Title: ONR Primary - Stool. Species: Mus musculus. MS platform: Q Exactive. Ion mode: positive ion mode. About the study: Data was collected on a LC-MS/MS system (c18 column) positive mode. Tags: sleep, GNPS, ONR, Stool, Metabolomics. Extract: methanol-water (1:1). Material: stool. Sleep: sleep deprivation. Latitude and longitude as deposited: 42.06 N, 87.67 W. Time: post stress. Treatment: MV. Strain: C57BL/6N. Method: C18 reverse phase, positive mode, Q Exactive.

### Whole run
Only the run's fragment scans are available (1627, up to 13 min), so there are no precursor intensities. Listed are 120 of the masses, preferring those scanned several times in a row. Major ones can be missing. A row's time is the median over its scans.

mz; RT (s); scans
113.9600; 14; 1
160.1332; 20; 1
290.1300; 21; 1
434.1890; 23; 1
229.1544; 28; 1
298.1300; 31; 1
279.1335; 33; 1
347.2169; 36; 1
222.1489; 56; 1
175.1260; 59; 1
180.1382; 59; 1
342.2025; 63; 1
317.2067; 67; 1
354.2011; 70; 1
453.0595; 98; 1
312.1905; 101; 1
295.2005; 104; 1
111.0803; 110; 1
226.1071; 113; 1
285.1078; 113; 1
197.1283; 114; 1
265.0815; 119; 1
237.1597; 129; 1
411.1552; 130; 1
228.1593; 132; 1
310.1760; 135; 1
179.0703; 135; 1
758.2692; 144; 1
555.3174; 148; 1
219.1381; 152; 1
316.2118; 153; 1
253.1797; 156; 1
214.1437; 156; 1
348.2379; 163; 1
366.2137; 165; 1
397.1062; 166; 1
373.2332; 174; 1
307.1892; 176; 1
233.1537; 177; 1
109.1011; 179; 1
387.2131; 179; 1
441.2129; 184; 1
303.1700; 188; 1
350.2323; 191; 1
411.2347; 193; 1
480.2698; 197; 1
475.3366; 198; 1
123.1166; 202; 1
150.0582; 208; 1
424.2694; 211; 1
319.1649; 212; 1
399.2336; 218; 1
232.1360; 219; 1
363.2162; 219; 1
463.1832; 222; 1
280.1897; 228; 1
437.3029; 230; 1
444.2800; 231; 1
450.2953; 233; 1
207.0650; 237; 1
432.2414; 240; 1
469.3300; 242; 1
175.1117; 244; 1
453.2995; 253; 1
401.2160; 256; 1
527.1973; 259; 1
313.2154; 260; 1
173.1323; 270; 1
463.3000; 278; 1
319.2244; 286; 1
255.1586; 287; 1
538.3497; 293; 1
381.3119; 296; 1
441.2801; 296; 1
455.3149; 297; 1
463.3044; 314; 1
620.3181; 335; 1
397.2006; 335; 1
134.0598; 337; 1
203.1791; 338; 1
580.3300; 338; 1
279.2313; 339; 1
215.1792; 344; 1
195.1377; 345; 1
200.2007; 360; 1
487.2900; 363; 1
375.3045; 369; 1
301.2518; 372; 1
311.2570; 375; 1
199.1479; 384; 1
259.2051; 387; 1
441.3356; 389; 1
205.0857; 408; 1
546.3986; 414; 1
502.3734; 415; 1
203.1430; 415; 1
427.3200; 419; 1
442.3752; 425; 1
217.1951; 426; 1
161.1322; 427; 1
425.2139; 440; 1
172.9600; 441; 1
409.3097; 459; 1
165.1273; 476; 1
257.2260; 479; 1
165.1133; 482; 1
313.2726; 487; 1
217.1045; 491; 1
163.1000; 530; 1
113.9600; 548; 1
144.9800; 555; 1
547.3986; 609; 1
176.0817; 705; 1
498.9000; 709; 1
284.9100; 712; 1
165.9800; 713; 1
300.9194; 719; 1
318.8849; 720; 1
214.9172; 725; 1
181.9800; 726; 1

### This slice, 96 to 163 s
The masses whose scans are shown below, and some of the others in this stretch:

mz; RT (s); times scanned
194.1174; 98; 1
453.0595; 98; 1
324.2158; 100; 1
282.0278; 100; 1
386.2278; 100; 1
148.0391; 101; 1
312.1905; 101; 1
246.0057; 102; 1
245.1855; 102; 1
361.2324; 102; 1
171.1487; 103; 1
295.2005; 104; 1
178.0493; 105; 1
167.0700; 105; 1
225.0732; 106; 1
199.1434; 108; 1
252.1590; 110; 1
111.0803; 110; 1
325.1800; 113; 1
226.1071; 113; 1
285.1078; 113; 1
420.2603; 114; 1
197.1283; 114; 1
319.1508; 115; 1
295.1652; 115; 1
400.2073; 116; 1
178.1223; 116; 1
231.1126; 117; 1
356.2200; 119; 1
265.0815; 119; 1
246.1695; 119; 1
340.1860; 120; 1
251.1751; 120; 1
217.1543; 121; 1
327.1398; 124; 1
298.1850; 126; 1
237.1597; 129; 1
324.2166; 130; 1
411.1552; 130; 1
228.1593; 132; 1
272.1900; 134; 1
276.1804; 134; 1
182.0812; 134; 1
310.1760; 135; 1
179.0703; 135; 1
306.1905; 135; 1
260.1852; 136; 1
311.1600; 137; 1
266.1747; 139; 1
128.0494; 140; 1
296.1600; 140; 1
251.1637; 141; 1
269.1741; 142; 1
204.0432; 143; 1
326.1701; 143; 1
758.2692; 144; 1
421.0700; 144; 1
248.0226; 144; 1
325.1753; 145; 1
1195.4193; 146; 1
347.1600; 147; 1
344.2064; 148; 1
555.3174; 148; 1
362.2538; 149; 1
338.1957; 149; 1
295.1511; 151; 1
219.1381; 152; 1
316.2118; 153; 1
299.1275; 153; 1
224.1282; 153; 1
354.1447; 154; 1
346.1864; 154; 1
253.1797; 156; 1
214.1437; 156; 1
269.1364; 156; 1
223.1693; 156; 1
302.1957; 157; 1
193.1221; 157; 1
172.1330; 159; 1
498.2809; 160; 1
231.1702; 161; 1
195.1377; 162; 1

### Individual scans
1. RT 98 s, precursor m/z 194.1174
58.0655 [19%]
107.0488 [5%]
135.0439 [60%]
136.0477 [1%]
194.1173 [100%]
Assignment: C11H16NO2+; most likely C11H16NO2 as [M]+. No structure assigned. (p = 0.88).
Ranked candidates for C11H16NO2 [M]+:
- (4-carboxyphenyl)methyl-trimethylazanium, C[N+](C)(C)Cc1ccc(C(=O)O)cc1: 0.50
- (3-carboxyphenyl)methyl-trimethylazanium, C[N+](C)(C)Cc1cccc(C(=O)O)c1: 0.06
- not listed: 0.44
Annotated peaks:
- 194.1173 = precursor
- 135.0439 = C8H7O2+ (C3H9N lost)
- 107.0488 = C7H7O+ (C4H9NO lost)
- 58.0655 = C3H8N+

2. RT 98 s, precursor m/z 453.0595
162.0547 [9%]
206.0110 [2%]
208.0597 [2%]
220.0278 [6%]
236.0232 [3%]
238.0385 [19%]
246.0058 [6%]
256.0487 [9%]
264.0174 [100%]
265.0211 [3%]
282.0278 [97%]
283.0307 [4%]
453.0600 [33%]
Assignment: Candidate ion formulas, none certain: C18H17N2O10S+, score 0.89. Top candidate: [M+H]+ of C18H16N2O10S. Under C18H17N2O10S+: fragments: 282.0278 C8H12NO8S+, 264.0174 C8H10NO7S+, 246.0058 C8H8NO6S+, 220.0278 C7H10NO5S+, 162.0547 C9H8NO2+. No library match.

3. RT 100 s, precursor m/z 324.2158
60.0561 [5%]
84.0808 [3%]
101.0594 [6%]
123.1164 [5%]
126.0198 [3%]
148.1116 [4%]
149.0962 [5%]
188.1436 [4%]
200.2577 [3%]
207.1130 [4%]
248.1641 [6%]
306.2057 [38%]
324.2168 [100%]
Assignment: Ion formula C18H30NO4+; adduct and structure open. (p = 0.98).
Annotated peaks:
- 324.2168 = precursor
- 306.2057 = C18H28NO3+ (H2O lost)
- 248.1641 = C15H22NO2+ (C3H8O2 lost)
- 188.1436 = C13H18N+
- 149.0962 = C10H13O+
- 148.1116 = C10H14N+
- 123.1164 = C9H15+
- 101.0594 = C5H9O2+
- 84.0808 = C5H10N+

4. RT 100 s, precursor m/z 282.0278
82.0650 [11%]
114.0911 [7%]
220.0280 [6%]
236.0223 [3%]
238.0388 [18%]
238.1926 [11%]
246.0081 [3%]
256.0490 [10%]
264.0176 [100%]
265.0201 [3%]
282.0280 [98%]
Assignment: Neutral losses: H2O to 264.0176, CO2 to 238.0388. Candidate ion formulas, none certain: C8H12NO8S+, score 0.80. Top candidate: [M+H]+ of C8H11NO8S. Under C8H12NO8S+: peaks explained: 264.0176 C8H10NO7S+, 238.0388 C7H12NO6S+, 220.0280 C7H10NO5S+, 114.0911 C6H12NO+, 82.0650 C5H8N+. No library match.

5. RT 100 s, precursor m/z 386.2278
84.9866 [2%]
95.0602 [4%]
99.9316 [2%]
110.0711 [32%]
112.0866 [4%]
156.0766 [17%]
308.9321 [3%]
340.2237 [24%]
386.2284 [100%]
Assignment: Tentative composition C18H32N3O6+. (p = 0.62). Likely class: Carboxylic acids and derivatives.
Annotated peaks:
- 386.2284 = precursor
- 340.2237 = C17H30N3O4+ (CH2O2 lost)
- 156.0766 = C6H10N3O2+
- 112.0866 = C5H10N3+
- 110.0711 = C5H8N3+
- 95.0602 = C5H7N2+

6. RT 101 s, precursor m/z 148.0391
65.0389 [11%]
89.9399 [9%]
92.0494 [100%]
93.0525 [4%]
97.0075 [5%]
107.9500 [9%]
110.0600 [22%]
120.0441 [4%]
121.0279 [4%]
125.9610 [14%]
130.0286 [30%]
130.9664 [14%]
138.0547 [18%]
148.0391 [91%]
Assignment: Ion formula C8H6NO2+; adduct and structure open. (p = 0.99).
Ranked candidates for C8H7NO3 [M+H-H2O]+:
- Formylanthranilic acid, O=CNc1ccccc1C(=O)O: 0.24
- Isatinic acid, Nc1ccccc1C(=O)C(=O)O: 0.03
- not listed: 0.73
Annotated peaks:
- 148.0391 = precursor
- 121.0279 = C7H5O2+ (HCN lost)
- 120.0441 = C7H6NO+ (CO lost)
- 92.0494 = C6H6N+ (C2O2 lost)
- 65.0389 = C5H5+ (C3HNO2 lost)

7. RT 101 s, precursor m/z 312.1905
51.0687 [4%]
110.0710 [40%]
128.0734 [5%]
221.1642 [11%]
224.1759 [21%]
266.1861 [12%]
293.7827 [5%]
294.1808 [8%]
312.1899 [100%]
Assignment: C15H26N3O4+; most likely C15H25N3O4 as [M+H]+. No structure assigned. (p = 0.91). Likely class: Carboxylic acids and derivatives.
Ranked candidates for C15H25N3O4 [M+H]+:
- CCCCCC1OC(O)CC1n1cnc(CC(N)C(=O)O)c1: 0.21
- 3-hydroxynonanoyl histidine, CCCCCCC(O)CC(=O)NC(Cc1cnc[nH]1)C(=O)O (in silico): 0.04
- not listed: 0.75
Annotated peaks:
- 312.1899 = precursor
- 294.1808 = C15H24N3O3+ (H2O lost)
- 266.1861 = C14H24N3O2+ (CH2O2 lost)
- 224.1759 = C12H22N3O+ (C3H4O3 lost)
- 221.1642 = C13H21N2O+ (C2H5NO3 lost)
- 110.0710 = C5H8N3+

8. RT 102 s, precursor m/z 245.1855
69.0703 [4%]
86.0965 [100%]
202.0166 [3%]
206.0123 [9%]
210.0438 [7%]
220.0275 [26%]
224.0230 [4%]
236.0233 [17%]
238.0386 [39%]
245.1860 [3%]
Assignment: C12H25N2O3+; most likely C12H24N2O3 as [M+H]+. No structure assigned. (p = 0.97). Likely class: Carboxylic acids and derivatives.
Ranked candidates for C12H24N2O3 [M+H]+:
- Isoleucylisoleucine, CCC(C)C(N)C(=O)NC(C(=O)O)C(C)CC: 0.08
- H-Leu-Ile-OH, CCC(C)C(NC(=O)C(N)CC(C)C)C(=O)O: 0.05
- Leucylleucine, CC(C)CC(N)C(=O)NC(CC(C)C)C(=O)O: 0.05
- H-Ile-Leu-OH, CCC(C)C(N)C(=O)NC(CC(C)C)C(=O)O: 0.04
- not listed: 0.78
Annotated peaks:
- 245.1860 = precursor
- 86.0965 = C5H12N+
- 69.0703 = C5H9+

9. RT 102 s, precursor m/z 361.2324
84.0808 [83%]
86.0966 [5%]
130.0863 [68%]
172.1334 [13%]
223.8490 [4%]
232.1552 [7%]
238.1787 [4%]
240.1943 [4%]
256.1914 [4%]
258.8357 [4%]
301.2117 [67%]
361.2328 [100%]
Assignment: C17H33N2O6+; most likely C17H32N2O6 as [M+H]+. No structure assigned. (p = 0.95). Likely class: Carboxylic acids and derivatives.
Annotated peaks:
- 361.2328 = precursor
- 301.2117 = C15H29N2O4+ (C2H4O2 lost)
- 256.1914 = C14H26NO3+
- 232.1552 = C11H22NO4+
- 172.1334 = C9H18NO2+
- 130.0863 = C6H12NO2+
- 86.0966 = C5H12N+
- 84.0808 = C5H10N+

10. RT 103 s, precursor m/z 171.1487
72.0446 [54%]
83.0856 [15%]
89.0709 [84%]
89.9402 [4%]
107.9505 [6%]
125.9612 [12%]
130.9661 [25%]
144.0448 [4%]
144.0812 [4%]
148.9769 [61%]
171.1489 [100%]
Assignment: [M+H]+ of C9H18N2O; best candidate, uncertain: 3-Cyclohexyl-1,1-dimethylurea, CN(C)C(=O)NC1CCCCC1. (p = 0.59).
Ranked candidates for C9H18N2O [M+H]+:
- 3-Cyclohexyl-1,1-dimethylurea, CN(C)C(=O)NC1CCCCC1: 0.59
- not listed: 0.41
Annotated peaks:
- 171.1489 = precursor
- 89.0709 = C3H9N2O+ (C6H10 lost)
- 83.0856 = C6H11+ (C3H8N2O lost)
- 72.0446 = C3H6NO+ (C6H13N lost)

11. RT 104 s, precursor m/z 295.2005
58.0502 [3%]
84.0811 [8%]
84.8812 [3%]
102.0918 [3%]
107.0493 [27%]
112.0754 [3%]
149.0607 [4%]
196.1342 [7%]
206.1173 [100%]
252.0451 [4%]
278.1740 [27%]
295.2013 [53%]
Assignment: Ion formula C16H27N2O3+; adduct and structure open. A better scan would help confirm this. (p = 0.91).
Annotated peaks:
- 295.2013 = precursor
- 278.1740 = C16H24NO3+ (NH3 lost)
- 206.1173 = C12H16NO2+ (C4H11NO lost)
- 107.0493 = C7H7O+
- 84.0811 = C5H10N+

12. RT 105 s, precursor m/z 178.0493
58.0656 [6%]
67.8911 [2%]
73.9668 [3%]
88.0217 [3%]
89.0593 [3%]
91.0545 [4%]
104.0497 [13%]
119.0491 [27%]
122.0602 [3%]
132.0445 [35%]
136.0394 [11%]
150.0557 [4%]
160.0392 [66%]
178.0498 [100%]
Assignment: Ion formula C9H8NO3+; adduct and structure open. (p = 0.99).
Annotated peaks:
- 178.0498 = precursor
- 160.0392 = C9H6NO2+ (H2O lost)
- 150.0557 = C8H8NO2+ (CO lost)
- 136.0394 = C7H6NO2+ (C2H2O lost)
- 132.0445 = C8H6NO+ (CH2O2 lost)
- 122.0602 = C7H8NO+ (C2O2 lost)
- 119.0491 = C8H7O+ (CHNO2 lost)
- 104.0497 = C7H6N+ (C2H2O3 lost)
- 91.0545 = C7H7+ (C2HNO3 lost)

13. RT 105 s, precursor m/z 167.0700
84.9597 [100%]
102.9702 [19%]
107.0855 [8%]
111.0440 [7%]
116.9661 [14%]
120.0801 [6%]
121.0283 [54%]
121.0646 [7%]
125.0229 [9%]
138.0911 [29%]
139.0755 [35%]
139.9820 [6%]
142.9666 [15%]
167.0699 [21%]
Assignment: C9H11O3+; most likely C9H10O3 as [M+H]+. No structure assigned. Some main peaks are unassigned, so the spectrum may be mixed.

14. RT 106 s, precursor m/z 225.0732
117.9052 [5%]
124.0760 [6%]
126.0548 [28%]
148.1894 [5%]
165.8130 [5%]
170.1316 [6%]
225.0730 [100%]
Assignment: No formula scored well. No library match.

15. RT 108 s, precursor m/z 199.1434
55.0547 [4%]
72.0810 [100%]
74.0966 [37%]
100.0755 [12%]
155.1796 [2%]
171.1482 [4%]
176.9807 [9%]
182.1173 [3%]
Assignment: Ion formula C10H19N2O2+; adduct and structure open. (p = 1.00).
Annotated peaks:
- 100.0755 = C5H10NO+ (C5H9NO lost)
- 74.0966 = C4H12N+
- 72.0810 = C4H10N+

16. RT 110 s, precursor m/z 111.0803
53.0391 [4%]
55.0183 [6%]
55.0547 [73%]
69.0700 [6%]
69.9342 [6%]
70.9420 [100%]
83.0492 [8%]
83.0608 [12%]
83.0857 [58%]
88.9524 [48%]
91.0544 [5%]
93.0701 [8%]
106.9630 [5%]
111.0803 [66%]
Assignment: Ion formula C7H11O+; adduct and structure open.

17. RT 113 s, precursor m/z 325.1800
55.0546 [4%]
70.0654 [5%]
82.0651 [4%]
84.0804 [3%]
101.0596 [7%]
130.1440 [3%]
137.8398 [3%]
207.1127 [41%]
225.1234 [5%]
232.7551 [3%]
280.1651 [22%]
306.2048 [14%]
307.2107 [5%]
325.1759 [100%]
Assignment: Small ions: 101.0596 C5H9O2+, 84.0804 C5H10N+, 82.0651 C5H8N+, 70.0654 C4H8N+, 55.0546 C4H7+. No formula scored well. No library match.

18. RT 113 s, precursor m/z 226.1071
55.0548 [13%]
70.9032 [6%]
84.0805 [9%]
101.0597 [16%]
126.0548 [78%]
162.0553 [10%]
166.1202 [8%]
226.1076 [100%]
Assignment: C11H16NO4+; most likely C11H15NO4 as [M+H]+. No structure assigned. (p = 0.90).
Ranked candidates for C11H15NO4 [M+H]+:
- 5-(3-hydroxy-2-methyl-4-oxo-1-pyridinyl)pentanoic acid, Cc1c(O)c(=O)ccn1CCCCC(=O)O: 0.17
- Cc1cc(O)cc(=O)n1CCCCC(=O)O (in silico): 0.06
- not listed: 0.77
Annotated peaks:
- 226.1076 = precursor
- 162.0553 = C9H8NO2+
- 126.0548 = C6H8NO2+
- 101.0597 = C5H9O2+
- 84.0805 = C5H10N+
- 55.0548 = C4H7+

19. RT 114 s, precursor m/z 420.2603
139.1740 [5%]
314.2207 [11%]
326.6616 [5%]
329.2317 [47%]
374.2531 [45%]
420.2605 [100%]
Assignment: Candidate ion formulas, none certain: C20H38NO8+, score 0.12. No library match.

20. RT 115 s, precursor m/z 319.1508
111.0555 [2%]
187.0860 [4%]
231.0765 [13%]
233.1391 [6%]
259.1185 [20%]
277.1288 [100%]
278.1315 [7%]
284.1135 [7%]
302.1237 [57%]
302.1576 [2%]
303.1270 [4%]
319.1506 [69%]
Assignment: Tentative composition C14H19N6O3+. (p = 0.77).
Annotated peaks:
- 319.1506 = precursor
- 302.1237 = C14H16N5O3+ (NH3 lost)
- 284.1135 = C14H14N5O2+ (H2O + NH3 lost)
- 277.1288 = C13H17N4O3+ (CH2N2 lost)
- 259.1185 = C13H15N4O2+ (CH4N2O lost)
- 233.1391 = C12H17N4O+ (C2H2N2O2 lost)
- 231.0765 = C12H11N2O3+ (C2H8N4 lost)
- 187.0860 = C11H11N2O+

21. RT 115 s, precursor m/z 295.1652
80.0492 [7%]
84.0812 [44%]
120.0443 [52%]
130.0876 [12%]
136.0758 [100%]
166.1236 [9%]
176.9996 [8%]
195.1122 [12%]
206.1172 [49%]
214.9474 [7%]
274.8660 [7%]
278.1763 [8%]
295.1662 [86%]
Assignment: C15H23N2O4+; most likely C15H22N2O4 as [M+H]+. No structure assigned. (p = 0.72). Likely class: Carboxylic acids and derivatives.
Ranked candidates for C15H22N2O4 [M+H]+:
- 2-(6-aminohexanoylamino)-3-(4-hydroxyphenyl)propanoic acid, NCCCCCC(=O)NC(Cc1ccc(O)cc1)C(=O)O: 0.12
- not listed: 0.88
Annotated peaks:
- 295.1662 = precursor
- 206.1172 = C12H16NO2+ (C3H7NO2 lost)
- 195.1122 = C10H15N2O2+
- 136.0758 = C8H10NO+
- 120.0443 = C7H6NO+
- 84.0812 = C5H10N+
- 80.0492 = C5H6N+

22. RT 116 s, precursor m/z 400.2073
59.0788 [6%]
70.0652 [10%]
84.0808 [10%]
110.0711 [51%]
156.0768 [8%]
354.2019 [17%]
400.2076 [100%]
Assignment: Tentative composition C18H30N3O7+. This ion alone may not settle the call. (p = 0.60).
Annotated peaks:
- 400.2076 = precursor
- 354.2019 = C17H28N3O5+ (CH2O2 lost)
- 156.0768 = C6H10N3O2+
- 110.0711 = C5H8N3+
- 84.0808 = C5H10N+
- 70.0652 = C4H8N+

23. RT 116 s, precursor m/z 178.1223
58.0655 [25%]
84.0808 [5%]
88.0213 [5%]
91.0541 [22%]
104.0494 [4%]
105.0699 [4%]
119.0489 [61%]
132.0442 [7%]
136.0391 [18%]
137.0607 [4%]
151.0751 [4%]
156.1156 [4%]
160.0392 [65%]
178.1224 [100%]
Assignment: C11H16NO+; most likely C11H15NO as [M+H]+. No structure assigned. (p = 0.92).
Annotated peaks:
- 178.1224 = precursor
- 119.0489 = C8H7O+ (C3H9N lost)
- 105.0699 = C8H9+ (C3H7NO lost)
- 104.0494 = C7H6N+ (C4H10O lost)
- 91.0541 = C7H7+ (C4H9NO lost)
- 84.0808 = C5H10N+ (C6H6O lost)
- 58.0655 = C3H8N+

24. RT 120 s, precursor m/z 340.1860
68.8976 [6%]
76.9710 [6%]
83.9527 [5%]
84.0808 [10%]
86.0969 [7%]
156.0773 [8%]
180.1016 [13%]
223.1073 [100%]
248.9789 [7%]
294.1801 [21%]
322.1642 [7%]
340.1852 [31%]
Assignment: Tentative composition C16H26N3O5+. (p = 0.70).
Annotated peaks:
- 340.1852 = precursor
- 294.1801 = C15H24N3O3+ (CH2O2 lost)
- 223.1073 = C11H15N2O3+
- 180.1016 = C10H14NO2+
- 156.0773 = C6H10N3O2+
- 86.0969 = C5H12N+
- 84.0808 = C5H10N+

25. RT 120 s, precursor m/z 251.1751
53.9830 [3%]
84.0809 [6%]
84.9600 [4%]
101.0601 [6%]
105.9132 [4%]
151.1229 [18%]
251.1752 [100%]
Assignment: Ion formula C14H23N2O2+; adduct and structure open. (p = 0.98).
Annotated peaks:
- 251.1752 = precursor
- 151.1229 = C9H15N2+
- 101.0601 = C5H9O2+
- 84.0809 = C5H10N+

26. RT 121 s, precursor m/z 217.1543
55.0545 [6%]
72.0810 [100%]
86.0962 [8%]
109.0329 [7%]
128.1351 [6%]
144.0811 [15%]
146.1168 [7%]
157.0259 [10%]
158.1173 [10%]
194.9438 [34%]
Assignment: C10H21N2O3+; most likely C10H20N2O3 as [M+H]+. No structure assigned. (p = 0.95). Likely class: Carboxylic acids and derivatives.
Annotated peaks:
- 158.1173 = C8H16NO2+ (C2H5NO lost)
- 146.1168 = C7H16NO2+ (C3H5NO lost)
- 86.0962 = C5H12N+
- 72.0810 = C4H10N+
- 55.0545 = C4H7+

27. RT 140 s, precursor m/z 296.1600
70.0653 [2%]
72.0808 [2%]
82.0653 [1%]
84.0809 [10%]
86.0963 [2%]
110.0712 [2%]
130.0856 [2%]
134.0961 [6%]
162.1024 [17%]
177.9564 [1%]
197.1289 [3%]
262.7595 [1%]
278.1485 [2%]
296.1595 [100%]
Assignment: Tentative composition C14H22N3O4+. (p = 0.60).
Annotated peaks:
- 296.1595 = precursor
- 278.1485 = C14H20N3O3+ (H2O lost)
- 197.1289 = C10H17N2O2+ (C4H5NO2 lost)
- 162.1024 = C9H12N3+
- 134.0961 = C9H12N+
- 130.0856 = C6H12NO2+
- 110.0712 = C5H8N3+
- 86.0963 = C5H12N+
- 84.0809 = C5H10N+
- 82.0653 = C5H8N+
- 72.0808 = C4H10N+
- 70.0653 = C4H8N+

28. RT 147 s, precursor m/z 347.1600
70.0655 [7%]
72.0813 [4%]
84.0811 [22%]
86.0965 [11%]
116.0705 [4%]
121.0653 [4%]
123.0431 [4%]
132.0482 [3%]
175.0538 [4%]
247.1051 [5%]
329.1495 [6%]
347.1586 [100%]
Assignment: Tentative composition C18H23N2O5+. This ion alone may not settle the call. (p = 0.56).
Annotated peaks:
- 347.1586 = precursor
- 329.1495 = C18H21N2O4+ (H2O lost)
- 123.0431 = C7H7O2+
- 121.0653 = C8H9O+
- 116.0705 = C5H10NO2+
- 86.0965 = C5H12N+
- 84.0811 = C5H10N+
- 72.0813 = C4H10N+
- 70.0655 = C4H8N+

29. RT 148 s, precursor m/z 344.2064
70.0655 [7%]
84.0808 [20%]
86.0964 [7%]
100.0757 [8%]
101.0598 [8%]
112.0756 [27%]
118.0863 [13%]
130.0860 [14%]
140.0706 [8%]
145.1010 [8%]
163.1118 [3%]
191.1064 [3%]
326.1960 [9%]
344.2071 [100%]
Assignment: Formula only (level 4): C17H29NO6, [M+H]+.
Annotated peaks:
- 344.2071 = precursor
- 326.1960 = C17H28NO5+ (H2O lost)
- 163.1118 = C11H15O+
- 145.1010 = C11H13+
- 140.0706 = C7H10NO2+
- 130.0860 = C6H12NO2+
- 118.0863 = C5H12NO2+
- 112.0756 = C6H10NO+
- 101.0598 = C5H9O2+
- 100.0757 = C5H10NO+
- 86.0964 = C5H12N+
- 84.0808 = C5H10N+
- 70.0655 = C4H8N+

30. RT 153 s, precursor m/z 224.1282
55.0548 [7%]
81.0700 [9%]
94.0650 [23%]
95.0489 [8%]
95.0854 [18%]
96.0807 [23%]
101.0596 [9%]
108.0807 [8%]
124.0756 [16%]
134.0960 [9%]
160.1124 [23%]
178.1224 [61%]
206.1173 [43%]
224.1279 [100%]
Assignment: Ion formula C12H18NO3+; adduct and structure open. (p = 0.99).
Annotated peaks:
- 224.1279 = precursor
- 206.1173 = C12H16NO2+ (H2O lost)
- 178.1224 = C11H16NO+ (CH2O2 lost)
- 160.1124 = C11H14N+ (CH2O2 + H2O lost)
- 134.0960 = C9H12N+ (C3H6O3 lost)
- 124.0756 = C7H10NO+
- 108.0807 = C7H10N+
- 101.0596 = C5H9O2+
- 96.0807 = C6H10N+
- 95.0854 = C7H11+
- 95.0489 = C6H7O+
- 94.0650 = C6H8N+
- 81.0700 = C6H9+
- 55.0548 = C4H7+

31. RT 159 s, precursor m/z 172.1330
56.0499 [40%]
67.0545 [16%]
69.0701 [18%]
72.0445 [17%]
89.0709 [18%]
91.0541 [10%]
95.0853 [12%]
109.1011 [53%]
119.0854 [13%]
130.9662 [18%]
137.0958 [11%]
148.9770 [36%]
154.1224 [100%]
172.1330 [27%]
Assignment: C9H18NO2+; most likely C9H17NO2 as [M+H]+. No structure assigned. (p = 0.80).
Ranked candidates for C9H17NO2 [M+H]+:
- gabapentin, NCC1(CC(=O)O)CCCCC1: 0.35
- not listed: 0.65
Annotated peaks:
- 172.1330 = precursor
- 154.1224 = C9H16NO+ (H2O lost)
- 137.0958 = C9H13O+ (H2O + NH3 lost)
- 119.0854 = C9H11+ (2 H2O + NH3 lost)
- 109.1011 = C8H13+ (CH5NO2 lost)
- 95.0853 = C7H11+ (C2H7NO2 lost)
- 91.0541 = C7H7+
- 72.0445 = C3H6NO+
- 69.0701 = C5H9+
- 67.0545 = C5H7+
- 56.0499 = C3H6N+

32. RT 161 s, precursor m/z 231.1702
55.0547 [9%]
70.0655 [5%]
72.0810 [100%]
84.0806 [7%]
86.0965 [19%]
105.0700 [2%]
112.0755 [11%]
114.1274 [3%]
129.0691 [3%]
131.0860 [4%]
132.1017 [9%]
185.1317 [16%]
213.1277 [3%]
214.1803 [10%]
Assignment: [M+H]+ of C11H22N2O3. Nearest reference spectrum ValylIsoleucine, CCC(C)C(NC(=O)C(N)C(C)C)C(=O)O; the fit is partial, so an isomer is as likely. Belongs to Organic acids and derivatives > Carboxylic acids and derivatives.
Annotated peaks:
- 132.1017 = C6H14NO2+ (C5H9NO lost)
- 86.0965 = C5H12N+
- 84.0806 = C5H10N+
- 72.0810 = C4H10N+
- 70.0655 = C4H8N+
- 55.0547 = C4H7+

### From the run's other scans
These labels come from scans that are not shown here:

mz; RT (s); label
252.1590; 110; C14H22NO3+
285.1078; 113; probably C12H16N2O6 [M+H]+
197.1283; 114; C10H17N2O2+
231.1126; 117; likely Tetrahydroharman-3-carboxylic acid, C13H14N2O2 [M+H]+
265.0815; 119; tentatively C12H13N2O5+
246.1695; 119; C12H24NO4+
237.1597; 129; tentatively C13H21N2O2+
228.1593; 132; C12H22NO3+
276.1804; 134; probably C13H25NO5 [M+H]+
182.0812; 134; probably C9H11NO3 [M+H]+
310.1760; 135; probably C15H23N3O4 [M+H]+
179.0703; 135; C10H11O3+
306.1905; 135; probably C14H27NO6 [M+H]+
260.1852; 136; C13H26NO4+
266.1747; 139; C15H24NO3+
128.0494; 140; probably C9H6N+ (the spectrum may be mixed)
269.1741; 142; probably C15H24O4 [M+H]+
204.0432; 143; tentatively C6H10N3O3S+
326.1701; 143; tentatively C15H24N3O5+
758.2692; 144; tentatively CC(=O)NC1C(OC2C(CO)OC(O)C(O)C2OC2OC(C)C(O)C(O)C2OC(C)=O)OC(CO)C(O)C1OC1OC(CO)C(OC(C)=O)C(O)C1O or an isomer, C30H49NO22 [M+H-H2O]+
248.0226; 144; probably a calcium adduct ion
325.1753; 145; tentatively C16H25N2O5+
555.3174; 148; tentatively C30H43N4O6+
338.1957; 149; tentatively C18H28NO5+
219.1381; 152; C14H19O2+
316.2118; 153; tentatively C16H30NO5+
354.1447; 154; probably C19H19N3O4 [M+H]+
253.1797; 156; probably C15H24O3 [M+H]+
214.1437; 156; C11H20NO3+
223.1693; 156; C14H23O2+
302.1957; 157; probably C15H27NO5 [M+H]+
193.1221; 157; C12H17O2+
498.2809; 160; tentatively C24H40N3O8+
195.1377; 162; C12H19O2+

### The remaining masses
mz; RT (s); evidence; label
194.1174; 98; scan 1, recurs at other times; probably C11H16NO2 [M]+ (perhaps background, or a peak's tail)
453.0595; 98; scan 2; unassigned
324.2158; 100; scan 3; C18H30NO4+
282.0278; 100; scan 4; unassigned
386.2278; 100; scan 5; tentatively C18H32N3O6+
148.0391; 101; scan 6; C8H6NO2+
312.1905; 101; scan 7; probably C15H25N3O4 [M+H]+
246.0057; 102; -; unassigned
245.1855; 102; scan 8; probably C12H24N2O3 [M+H]+
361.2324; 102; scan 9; probably C17H32N2O6 [M+H]+
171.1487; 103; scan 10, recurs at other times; tentatively 3-Cyclohexyl-1,1-dimethylurea, C9H18N2O [M+H]+ (perhaps background, or a peak's tail)
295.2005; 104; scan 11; probably C16H27N2O3+
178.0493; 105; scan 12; C9H8NO3+
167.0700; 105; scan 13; probably C9H10O3 [M+H]+ (the spectrum may be mixed)
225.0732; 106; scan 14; unassigned
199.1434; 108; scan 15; C10H19N2O2+
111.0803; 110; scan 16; probably C7H11O+
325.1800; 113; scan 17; unassigned
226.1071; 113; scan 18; probably C11H15NO4 [M+H]+
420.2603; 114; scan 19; unassigned
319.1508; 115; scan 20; tentatively C14H19N6O3+
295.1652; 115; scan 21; probably C15H22N2O4 [M+H]+
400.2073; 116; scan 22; tentatively C18H30N3O7+
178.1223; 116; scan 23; probably C11H15NO [M+H]+
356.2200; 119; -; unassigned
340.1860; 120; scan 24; tentatively C16H26N3O5+
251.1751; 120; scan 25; C14H23N2O2+
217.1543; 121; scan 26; probably C10H20N2O3 [M+H]+
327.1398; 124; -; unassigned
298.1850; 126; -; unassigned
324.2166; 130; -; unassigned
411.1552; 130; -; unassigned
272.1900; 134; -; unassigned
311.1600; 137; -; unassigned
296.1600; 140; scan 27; tentatively C14H22N3O4+
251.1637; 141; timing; probably [M+H-H2O]+ of the molecule that gives 269.1741 (C15H24O4)
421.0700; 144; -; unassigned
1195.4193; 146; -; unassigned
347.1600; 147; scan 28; tentatively C18H23N2O5+
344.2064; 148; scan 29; probably C17H29NO6 [M+H]+
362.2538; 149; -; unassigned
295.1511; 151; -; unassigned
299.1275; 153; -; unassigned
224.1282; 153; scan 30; C12H18NO3+
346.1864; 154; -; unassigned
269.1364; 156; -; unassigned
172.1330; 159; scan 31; probably C9H17NO2 [M+H]+
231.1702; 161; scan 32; tentatively ValylIsoleucine or an isomer, C11H22N2O3 [M+H]+

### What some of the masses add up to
- At 142 s, 2 masses probably come from one molecule, C15H24O4: 269.1741 [M+H]+ and 251.1637 [M+H-H2O]+.